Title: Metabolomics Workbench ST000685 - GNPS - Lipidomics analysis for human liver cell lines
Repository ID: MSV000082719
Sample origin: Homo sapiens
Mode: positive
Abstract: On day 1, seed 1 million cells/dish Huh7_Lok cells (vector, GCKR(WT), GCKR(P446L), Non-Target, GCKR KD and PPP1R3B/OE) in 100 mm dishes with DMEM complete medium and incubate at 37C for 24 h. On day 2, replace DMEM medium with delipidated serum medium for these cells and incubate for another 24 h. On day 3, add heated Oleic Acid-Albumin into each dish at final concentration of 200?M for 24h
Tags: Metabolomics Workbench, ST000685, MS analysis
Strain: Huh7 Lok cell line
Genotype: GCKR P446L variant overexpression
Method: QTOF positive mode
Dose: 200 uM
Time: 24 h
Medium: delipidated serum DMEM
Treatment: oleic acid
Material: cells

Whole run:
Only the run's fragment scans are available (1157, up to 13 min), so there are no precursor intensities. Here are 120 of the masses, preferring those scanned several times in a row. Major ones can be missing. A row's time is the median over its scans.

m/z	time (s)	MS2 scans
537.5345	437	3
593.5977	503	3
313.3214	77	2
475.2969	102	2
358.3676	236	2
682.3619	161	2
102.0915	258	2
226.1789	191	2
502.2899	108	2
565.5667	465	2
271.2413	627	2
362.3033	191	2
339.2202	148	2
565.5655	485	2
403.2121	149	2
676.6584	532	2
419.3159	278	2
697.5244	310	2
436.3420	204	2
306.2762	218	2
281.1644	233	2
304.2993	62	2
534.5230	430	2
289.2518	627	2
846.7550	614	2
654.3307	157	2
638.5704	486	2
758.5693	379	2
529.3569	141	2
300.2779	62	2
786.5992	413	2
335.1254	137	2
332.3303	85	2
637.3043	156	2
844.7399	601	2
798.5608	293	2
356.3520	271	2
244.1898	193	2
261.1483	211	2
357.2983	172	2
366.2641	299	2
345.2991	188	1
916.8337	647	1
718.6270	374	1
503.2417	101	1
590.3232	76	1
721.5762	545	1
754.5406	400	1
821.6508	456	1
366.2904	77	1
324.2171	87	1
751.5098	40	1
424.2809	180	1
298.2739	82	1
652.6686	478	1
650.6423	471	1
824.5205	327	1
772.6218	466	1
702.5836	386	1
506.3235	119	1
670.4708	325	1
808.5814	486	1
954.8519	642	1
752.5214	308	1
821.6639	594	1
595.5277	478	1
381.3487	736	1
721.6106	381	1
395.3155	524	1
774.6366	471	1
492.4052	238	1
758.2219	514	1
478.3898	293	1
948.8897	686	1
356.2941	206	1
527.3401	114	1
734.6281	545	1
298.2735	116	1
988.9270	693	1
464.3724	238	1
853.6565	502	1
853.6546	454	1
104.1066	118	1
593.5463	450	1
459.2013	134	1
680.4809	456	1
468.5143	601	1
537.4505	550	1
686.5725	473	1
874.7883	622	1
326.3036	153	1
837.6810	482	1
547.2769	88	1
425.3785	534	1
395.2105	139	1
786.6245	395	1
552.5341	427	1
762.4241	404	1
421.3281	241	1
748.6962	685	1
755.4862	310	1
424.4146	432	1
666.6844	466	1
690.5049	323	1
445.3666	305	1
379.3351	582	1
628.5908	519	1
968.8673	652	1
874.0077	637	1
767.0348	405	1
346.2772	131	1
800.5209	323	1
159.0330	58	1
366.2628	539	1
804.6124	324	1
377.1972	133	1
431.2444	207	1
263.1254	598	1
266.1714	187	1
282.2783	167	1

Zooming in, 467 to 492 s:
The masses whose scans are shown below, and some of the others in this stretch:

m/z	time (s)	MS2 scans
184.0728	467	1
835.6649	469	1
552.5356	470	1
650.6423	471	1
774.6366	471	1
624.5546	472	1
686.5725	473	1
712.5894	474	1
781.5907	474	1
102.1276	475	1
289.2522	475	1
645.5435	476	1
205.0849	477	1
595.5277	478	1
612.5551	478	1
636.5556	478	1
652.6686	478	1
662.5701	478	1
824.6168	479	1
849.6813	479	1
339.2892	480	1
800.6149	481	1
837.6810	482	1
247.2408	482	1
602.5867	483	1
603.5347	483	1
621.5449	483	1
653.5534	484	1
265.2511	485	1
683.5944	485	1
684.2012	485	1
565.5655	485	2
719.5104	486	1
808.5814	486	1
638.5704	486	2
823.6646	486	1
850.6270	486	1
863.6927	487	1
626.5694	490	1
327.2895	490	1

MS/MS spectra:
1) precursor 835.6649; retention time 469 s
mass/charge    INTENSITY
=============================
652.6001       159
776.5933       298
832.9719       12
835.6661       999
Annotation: Probably SM 42:2;O2, C47H93N2O6P, as [M+Na]+. (p = 0.82).
Peak formulas, by exact mass: 776.5933 = C44H84NNaO6P+; 835.6661 = precursor

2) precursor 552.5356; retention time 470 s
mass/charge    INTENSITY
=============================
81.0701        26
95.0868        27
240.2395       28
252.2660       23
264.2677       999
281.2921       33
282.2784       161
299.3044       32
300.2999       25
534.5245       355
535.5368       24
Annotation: Lipid: Cer 18:1;O2/17:0 (C35H69NO3, [M+H]+).
Peak formulas, by exact mass: 264.2677 = C18H34N+; 282.2784 = C18H36NO+; 534.5245 = C35H68NO2+

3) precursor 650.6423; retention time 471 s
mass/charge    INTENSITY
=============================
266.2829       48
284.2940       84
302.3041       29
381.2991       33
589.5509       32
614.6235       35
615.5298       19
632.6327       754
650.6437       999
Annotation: Likely formula C42H83NO3 ([M+H]+, ion C42H84NO3+). (p = 0.98).
Peak formulas, by exact mass: 266.2829 = C18H36N+; 284.2940 = C18H38NO+; 614.6235 = C42H80NO+; 632.6327 = C42H82NO2+; 650.6437 = precursor

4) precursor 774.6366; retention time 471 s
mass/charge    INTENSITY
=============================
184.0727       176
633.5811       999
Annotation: Likely formula C44H88NO7P ([M+H]+, ion C44H89NO7P+). This scan alone may not settle the call. (p = 0.76).
Peak formulas, by exact mass: 184.0727 = C5H15NO4P+; 633.5811 = C41H77O4+

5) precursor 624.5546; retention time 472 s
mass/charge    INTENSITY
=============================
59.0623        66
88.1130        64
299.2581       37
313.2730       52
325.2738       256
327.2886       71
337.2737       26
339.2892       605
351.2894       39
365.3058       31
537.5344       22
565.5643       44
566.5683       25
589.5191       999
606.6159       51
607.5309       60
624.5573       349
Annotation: [M+NH4]+ of DG 17:1_18:1, C38H70O5 (rule-based lipid annotation).
Peak formulas, by exact mass: 88.1130 = C5H14N+; 313.2730 = C19H37O3+; 325.2738 = C20H37O3+; 327.2886 = C20H39O3+; 339.2892 = C21H39O3+; 589.5191 = C38H69O4+; 607.5309 = C38H71O5+; 624.5573 = precursor

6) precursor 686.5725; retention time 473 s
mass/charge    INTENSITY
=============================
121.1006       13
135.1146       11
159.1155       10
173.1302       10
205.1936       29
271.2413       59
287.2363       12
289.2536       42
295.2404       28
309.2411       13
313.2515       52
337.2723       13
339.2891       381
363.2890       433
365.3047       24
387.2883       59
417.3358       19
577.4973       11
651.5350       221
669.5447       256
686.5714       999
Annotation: Fragments are those of a diacylglycerol. Mass fits DG 40:6, C43H72O5, as [M+NH4]+.
Peak formulas, by exact mass: 205.1936 = C15H25+; 271.2413 = C20H31+; 289.2536 = C20H33O+; 295.2404 = C22H31+; 313.2515 = C22H33O+; 339.2891 = C21H39O3+; 363.2890 = C23H39O3+; 365.3047 = C23H41O3+; 387.2883 = C25H39O3+; 417.3358 = C27H45O3+; 651.5350 = C43H71O4+; 669.5447 = C43H73O5+; 686.5714 = precursor

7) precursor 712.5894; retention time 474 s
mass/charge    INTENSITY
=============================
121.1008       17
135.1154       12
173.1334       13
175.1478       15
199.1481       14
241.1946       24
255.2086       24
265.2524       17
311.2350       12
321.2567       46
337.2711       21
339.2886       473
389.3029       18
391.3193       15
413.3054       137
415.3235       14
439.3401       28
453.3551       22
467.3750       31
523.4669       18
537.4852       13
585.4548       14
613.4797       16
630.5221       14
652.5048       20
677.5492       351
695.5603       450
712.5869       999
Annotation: DG 18:1_24:6, C45H74O5, [M+NH4]+; diacylglycerol by its class-specific fragments.
Peak formulas, by exact mass: 241.1946 = C18H25+; 255.2086 = C19H27+; 321.2567 = C24H33+; 337.2711 = C21H37O3+; 339.2886 = C21H39O3+; 413.3054 = C27H41O3+; 439.3401 = C26H47O5+; 453.3551 = C27H49O5+; 677.5492 = C45H73O4+; 695.5603 = C45H75O5+; 712.5869 = precursor

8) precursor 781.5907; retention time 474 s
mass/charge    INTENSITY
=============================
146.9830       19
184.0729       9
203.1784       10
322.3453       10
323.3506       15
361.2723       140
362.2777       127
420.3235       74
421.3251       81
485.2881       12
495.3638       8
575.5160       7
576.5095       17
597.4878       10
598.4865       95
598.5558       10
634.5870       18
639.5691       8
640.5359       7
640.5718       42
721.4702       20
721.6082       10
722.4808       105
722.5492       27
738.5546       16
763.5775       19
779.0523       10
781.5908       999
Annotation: Tentative composition C45H83NO7P+. The selected precursor is its M+1 isotope peak. (p = 0.71)

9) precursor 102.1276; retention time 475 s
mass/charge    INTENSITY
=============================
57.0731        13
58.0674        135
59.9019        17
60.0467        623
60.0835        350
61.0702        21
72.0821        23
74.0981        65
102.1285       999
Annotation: Tentative composition C6H16N+.

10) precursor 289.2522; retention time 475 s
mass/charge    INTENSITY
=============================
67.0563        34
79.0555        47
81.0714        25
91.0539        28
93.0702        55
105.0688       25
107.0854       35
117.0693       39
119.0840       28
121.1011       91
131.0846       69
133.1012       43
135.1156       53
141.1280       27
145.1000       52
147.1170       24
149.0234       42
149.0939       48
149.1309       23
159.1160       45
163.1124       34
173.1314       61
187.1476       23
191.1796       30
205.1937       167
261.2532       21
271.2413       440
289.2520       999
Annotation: The ion is C20H33O+. (p = 1.00).
Peak formulas, by exact mass: 91.0539 = C7H7+; 93.0702 = C7H9+; 105.0688 = C8H9+; 107.0854 = C8H11+; 117.0693 = C9H9+; 119.0840 = C9H11+; 121.1011 = C9H13+; 131.0846 = C10H11+; 133.1012 = C10H13+; 135.1156 = C10H15+; 141.1280 = C9H17O+; 145.1000 = C11H13+; 147.1170 = C11H15+; 149.1309 = C11H17+; 159.1160 = C12H15+; 163.1124 = C11H15O+; 173.1314 = C13H17+; 187.1476 = C14H19+; 191.1796 = C14H23+; 205.1937 = C15H25+; 271.2413 = C20H31+; 289.2520 = precursor

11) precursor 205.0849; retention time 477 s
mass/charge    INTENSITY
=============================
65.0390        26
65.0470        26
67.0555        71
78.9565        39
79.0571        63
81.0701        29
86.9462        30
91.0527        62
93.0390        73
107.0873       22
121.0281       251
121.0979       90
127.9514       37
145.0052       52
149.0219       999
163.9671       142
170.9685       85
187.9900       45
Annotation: [M+H-H2O]+ of C12H14O4; probably Monobutyl phthalate, CCCCOC(=O)c1ccccc1C(=O)O or a near isomer. (p = 0.79). Likely class: Benzene and substituted derivatives.
Peak formulas, by exact mass: 91.0527 = C7H7+; 121.0281 = C7H5O2+; 149.0219 = C8H5O3+
Ranked candidates for C12H14O4 [M+H-H2O]+: Monobutyl phthalate, CCCCOC(=O)c1ccccc1C(=O)O (38%); none of these (62%)

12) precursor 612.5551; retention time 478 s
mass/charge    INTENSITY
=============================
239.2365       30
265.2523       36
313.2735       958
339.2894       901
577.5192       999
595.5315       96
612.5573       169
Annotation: DG 16:0_18:1, C37H70O5, [M+NH4]+; diacylglycerol by its class-specific fragments.
Peak formulas, by exact mass: 313.2735 = C19H37O3+; 339.2894 = C21H39O3+; 577.5192 = C37H69O4+; 595.5315 = C37H71O5+; 612.5573 = precursor

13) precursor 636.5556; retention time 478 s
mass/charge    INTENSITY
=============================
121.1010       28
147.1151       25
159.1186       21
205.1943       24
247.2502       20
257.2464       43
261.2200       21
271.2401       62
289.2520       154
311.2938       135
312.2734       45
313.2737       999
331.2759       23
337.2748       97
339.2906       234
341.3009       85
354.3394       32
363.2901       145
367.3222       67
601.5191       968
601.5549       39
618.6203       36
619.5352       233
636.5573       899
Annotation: Lipid: DG 36:3 (C39H70O5, [M+NH4]+).
Peak formulas, by exact mass: 257.2464 = C16H33O2+; 271.2401 = C20H31+; 289.2520 = C20H33O+; 311.2938 = C20H39O2+; 313.2737 = C19H37O3+; 337.2748 = C21H37O3+; 339.2906 = C21H39O3+; 363.2901 = C23H39O3+; 367.3222 = C23H43O3+; 601.5191 = C39H69O4+; 636.5573 = precursor

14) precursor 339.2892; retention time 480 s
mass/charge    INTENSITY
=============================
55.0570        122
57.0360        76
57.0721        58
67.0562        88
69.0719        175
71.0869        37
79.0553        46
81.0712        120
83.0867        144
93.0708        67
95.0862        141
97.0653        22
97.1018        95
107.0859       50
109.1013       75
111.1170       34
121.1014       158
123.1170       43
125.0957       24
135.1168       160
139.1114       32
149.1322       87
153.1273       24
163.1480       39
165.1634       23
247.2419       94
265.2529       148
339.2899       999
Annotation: The ion is C21H39O3+. Possibly formed in the source. (p = 1.00).
Peak formulas, by exact mass: 79.0553 = C6H7+; 83.0867 = C6H11+; 93.0708 = C7H9+; 95.0862 = C7H11+; 97.0653 = C6H9O+; 97.1018 = C7H13+; 107.0859 = C8H11+; 109.1013 = C8H13+; 111.1170 = C8H15+; 121.1014 = C9H13+; 123.1170 = C9H15+; 125.0957 = C8H13O+; 135.1168 = C10H15+; 139.1114 = C9H15O+; 149.1322 = C11H17+; 153.1273 = C10H17O+; 163.1480 = C12H19+; 165.1634 = C12H21+; 247.2419 = C18H31+; 265.2529 = C18H33O+; 339.2899 = precursor

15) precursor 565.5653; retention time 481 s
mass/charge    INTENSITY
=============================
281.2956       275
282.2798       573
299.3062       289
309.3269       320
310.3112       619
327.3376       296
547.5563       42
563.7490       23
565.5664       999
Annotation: Tentatively N-[2-(hexadecanoylamino)ethyl]octadecanamide, CCCCCCCCCCCCCCCCCC(=O)NCCNC(=O)CCCCCCCCCCCCCCC or a related isomer (C36H72N2O2, [M+H]+). (p = 0.58). Likely class: Fatty Acyls.
Peak formulas, by exact mass: 281.2956 = C18H37N2+; 282.2798 = C18H36NO+; 299.3062 = C18H39N2O+; 309.3269 = C20H41N2+; 310.3112 = C20H40NO+; 327.3376 = C20H43N2O+; 547.5563 = C36H71N2O+; 565.5664 = precursor

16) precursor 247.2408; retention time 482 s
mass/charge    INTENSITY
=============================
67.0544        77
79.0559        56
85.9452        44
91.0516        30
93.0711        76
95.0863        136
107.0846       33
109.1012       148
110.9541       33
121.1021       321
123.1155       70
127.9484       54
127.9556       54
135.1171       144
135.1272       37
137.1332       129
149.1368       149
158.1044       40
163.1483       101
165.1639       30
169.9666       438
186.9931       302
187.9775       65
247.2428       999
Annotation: The ion is C18H31+.

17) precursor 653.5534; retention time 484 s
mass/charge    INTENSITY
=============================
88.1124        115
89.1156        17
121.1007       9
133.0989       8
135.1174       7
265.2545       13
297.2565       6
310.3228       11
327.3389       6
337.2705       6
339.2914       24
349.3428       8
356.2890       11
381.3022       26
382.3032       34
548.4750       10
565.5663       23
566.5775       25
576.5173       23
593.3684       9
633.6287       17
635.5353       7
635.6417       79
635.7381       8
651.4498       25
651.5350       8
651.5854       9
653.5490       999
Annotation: By mass alone: 135.1174 C10H15+, 121.1007 C9H13+, 88.1124 C5H14N+.

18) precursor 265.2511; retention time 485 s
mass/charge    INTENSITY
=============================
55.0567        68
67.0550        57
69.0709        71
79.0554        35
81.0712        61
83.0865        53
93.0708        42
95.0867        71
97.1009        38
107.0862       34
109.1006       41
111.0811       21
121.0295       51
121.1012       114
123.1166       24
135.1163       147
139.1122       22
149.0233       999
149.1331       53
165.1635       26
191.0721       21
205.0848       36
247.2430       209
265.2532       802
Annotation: The ion is C18H33O+.

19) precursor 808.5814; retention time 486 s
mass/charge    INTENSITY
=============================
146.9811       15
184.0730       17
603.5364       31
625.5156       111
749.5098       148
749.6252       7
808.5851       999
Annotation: Tentative composition C44H84NNaO8P+. (p = 0.64). Likely class: Glycerophospholipids.
Peak formulas, by exact mass: 146.9811 = C2H5NaO4P+; 749.5098 = C41H75NaO8P+; 808.5851 = precursor

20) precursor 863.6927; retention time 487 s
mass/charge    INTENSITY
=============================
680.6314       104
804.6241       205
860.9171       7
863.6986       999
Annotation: Tentatively the lipid SM 44:2;O2 (C49H97N2O6P, [M+Na]+). (p = 0.68).
Peak formulas, by exact mass: 804.6241 = C46H88NNaO6P+; 863.6986 = precursor

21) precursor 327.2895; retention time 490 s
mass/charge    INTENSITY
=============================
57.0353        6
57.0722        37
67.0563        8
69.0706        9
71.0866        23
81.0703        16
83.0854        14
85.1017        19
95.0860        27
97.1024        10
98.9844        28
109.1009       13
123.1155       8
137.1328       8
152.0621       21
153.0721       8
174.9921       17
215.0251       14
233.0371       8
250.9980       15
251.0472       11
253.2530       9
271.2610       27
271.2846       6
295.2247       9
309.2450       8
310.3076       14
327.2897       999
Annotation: Tentative composition C20H39O3+. This scan alone may not settle the call.

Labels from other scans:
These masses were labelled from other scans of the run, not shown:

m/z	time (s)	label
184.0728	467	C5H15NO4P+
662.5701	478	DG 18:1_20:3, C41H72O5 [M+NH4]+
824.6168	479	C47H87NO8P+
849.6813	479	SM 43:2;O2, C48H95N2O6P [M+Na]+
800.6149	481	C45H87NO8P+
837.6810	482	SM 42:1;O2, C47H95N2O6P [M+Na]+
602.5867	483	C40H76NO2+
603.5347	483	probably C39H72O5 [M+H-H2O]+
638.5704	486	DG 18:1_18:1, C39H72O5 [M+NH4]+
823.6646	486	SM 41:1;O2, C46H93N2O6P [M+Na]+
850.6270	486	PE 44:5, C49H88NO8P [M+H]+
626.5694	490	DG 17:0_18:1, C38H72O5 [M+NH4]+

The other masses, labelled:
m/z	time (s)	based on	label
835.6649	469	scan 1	likely SM 42:2;O2, C47H93N2O6P [M+Na]+
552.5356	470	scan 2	Cer 18:1;O2/17:0, C35H69NO3 [M+H]+
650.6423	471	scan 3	probably C42H83NO3 [M+H]+
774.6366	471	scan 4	probably C44H88NO7P [M+H]+
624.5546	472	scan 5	DG 17:1_18:1, C38H70O5 [M+NH4]+
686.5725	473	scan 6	DG 40:6, C43H72O5 [M+NH4]+
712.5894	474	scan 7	DG 18:1_24:6, C45H74O5 [M+NH4]+
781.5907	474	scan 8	perhaps an isotope peak of C45H83NO7P+
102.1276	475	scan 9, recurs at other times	tentatively C6H16N+ (perhaps background, or a peak's tail)
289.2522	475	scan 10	C20H33O+
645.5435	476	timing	probably [M+H]+ of the molecule that gives 662.5701 (DG 18:1_20:3)
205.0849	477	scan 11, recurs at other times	likely Monobutyl phthalate or an isomer, C12H14O4 [M+H-H2O]+, usually a lab contaminant (perhaps background, or a peak's tail)
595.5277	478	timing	probably [M+H]+ of the molecule that gives 612.5551 (DG 16:0_18:1)
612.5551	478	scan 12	DG 16:0_18:1, C37H70O5 [M+NH4]+
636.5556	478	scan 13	DG 36:3, C39H70O5 [M+NH4]+
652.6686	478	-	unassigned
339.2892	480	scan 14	C21H39O3+
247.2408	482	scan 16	probably C18H31+
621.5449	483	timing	probably [M+H]+ of the molecule that gives 638.5704 (DG 18:1_18:1)
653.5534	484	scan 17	unassigned
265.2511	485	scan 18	probably C18H33O+
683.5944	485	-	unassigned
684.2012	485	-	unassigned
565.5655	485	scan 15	tentatively N-[2-(hexadecanoylamino)ethyl]octadecanamide or an isomer, C36H72N2O2 [M+H]+, usually a lab contaminant
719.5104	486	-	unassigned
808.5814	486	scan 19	tentatively C44H84NNaO8P+
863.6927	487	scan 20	tentatively SM 44:2;O2, C49H97N2O6P [M+Na]+
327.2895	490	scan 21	tentatively C20H39O3+

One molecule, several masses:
- At 478 s, 2 masses probably come from one molecule, DG 16:0_18:1 (C37H70O5): 612.5551 [M+NH4]+ and 595.5277 [M+H]+.
- At 478 s, 2 masses probably come from one molecule, DG 18:1_20:3 (C41H72O5): 662.5701 [M+NH4]+ and 645.5435 [M+H]+.
- At 486 s, 2 masses probably come from one molecule, DG 18:1_18:1 (C39H72O5): 638.5704 [M+NH4]+ and 621.5449 [M+H]+.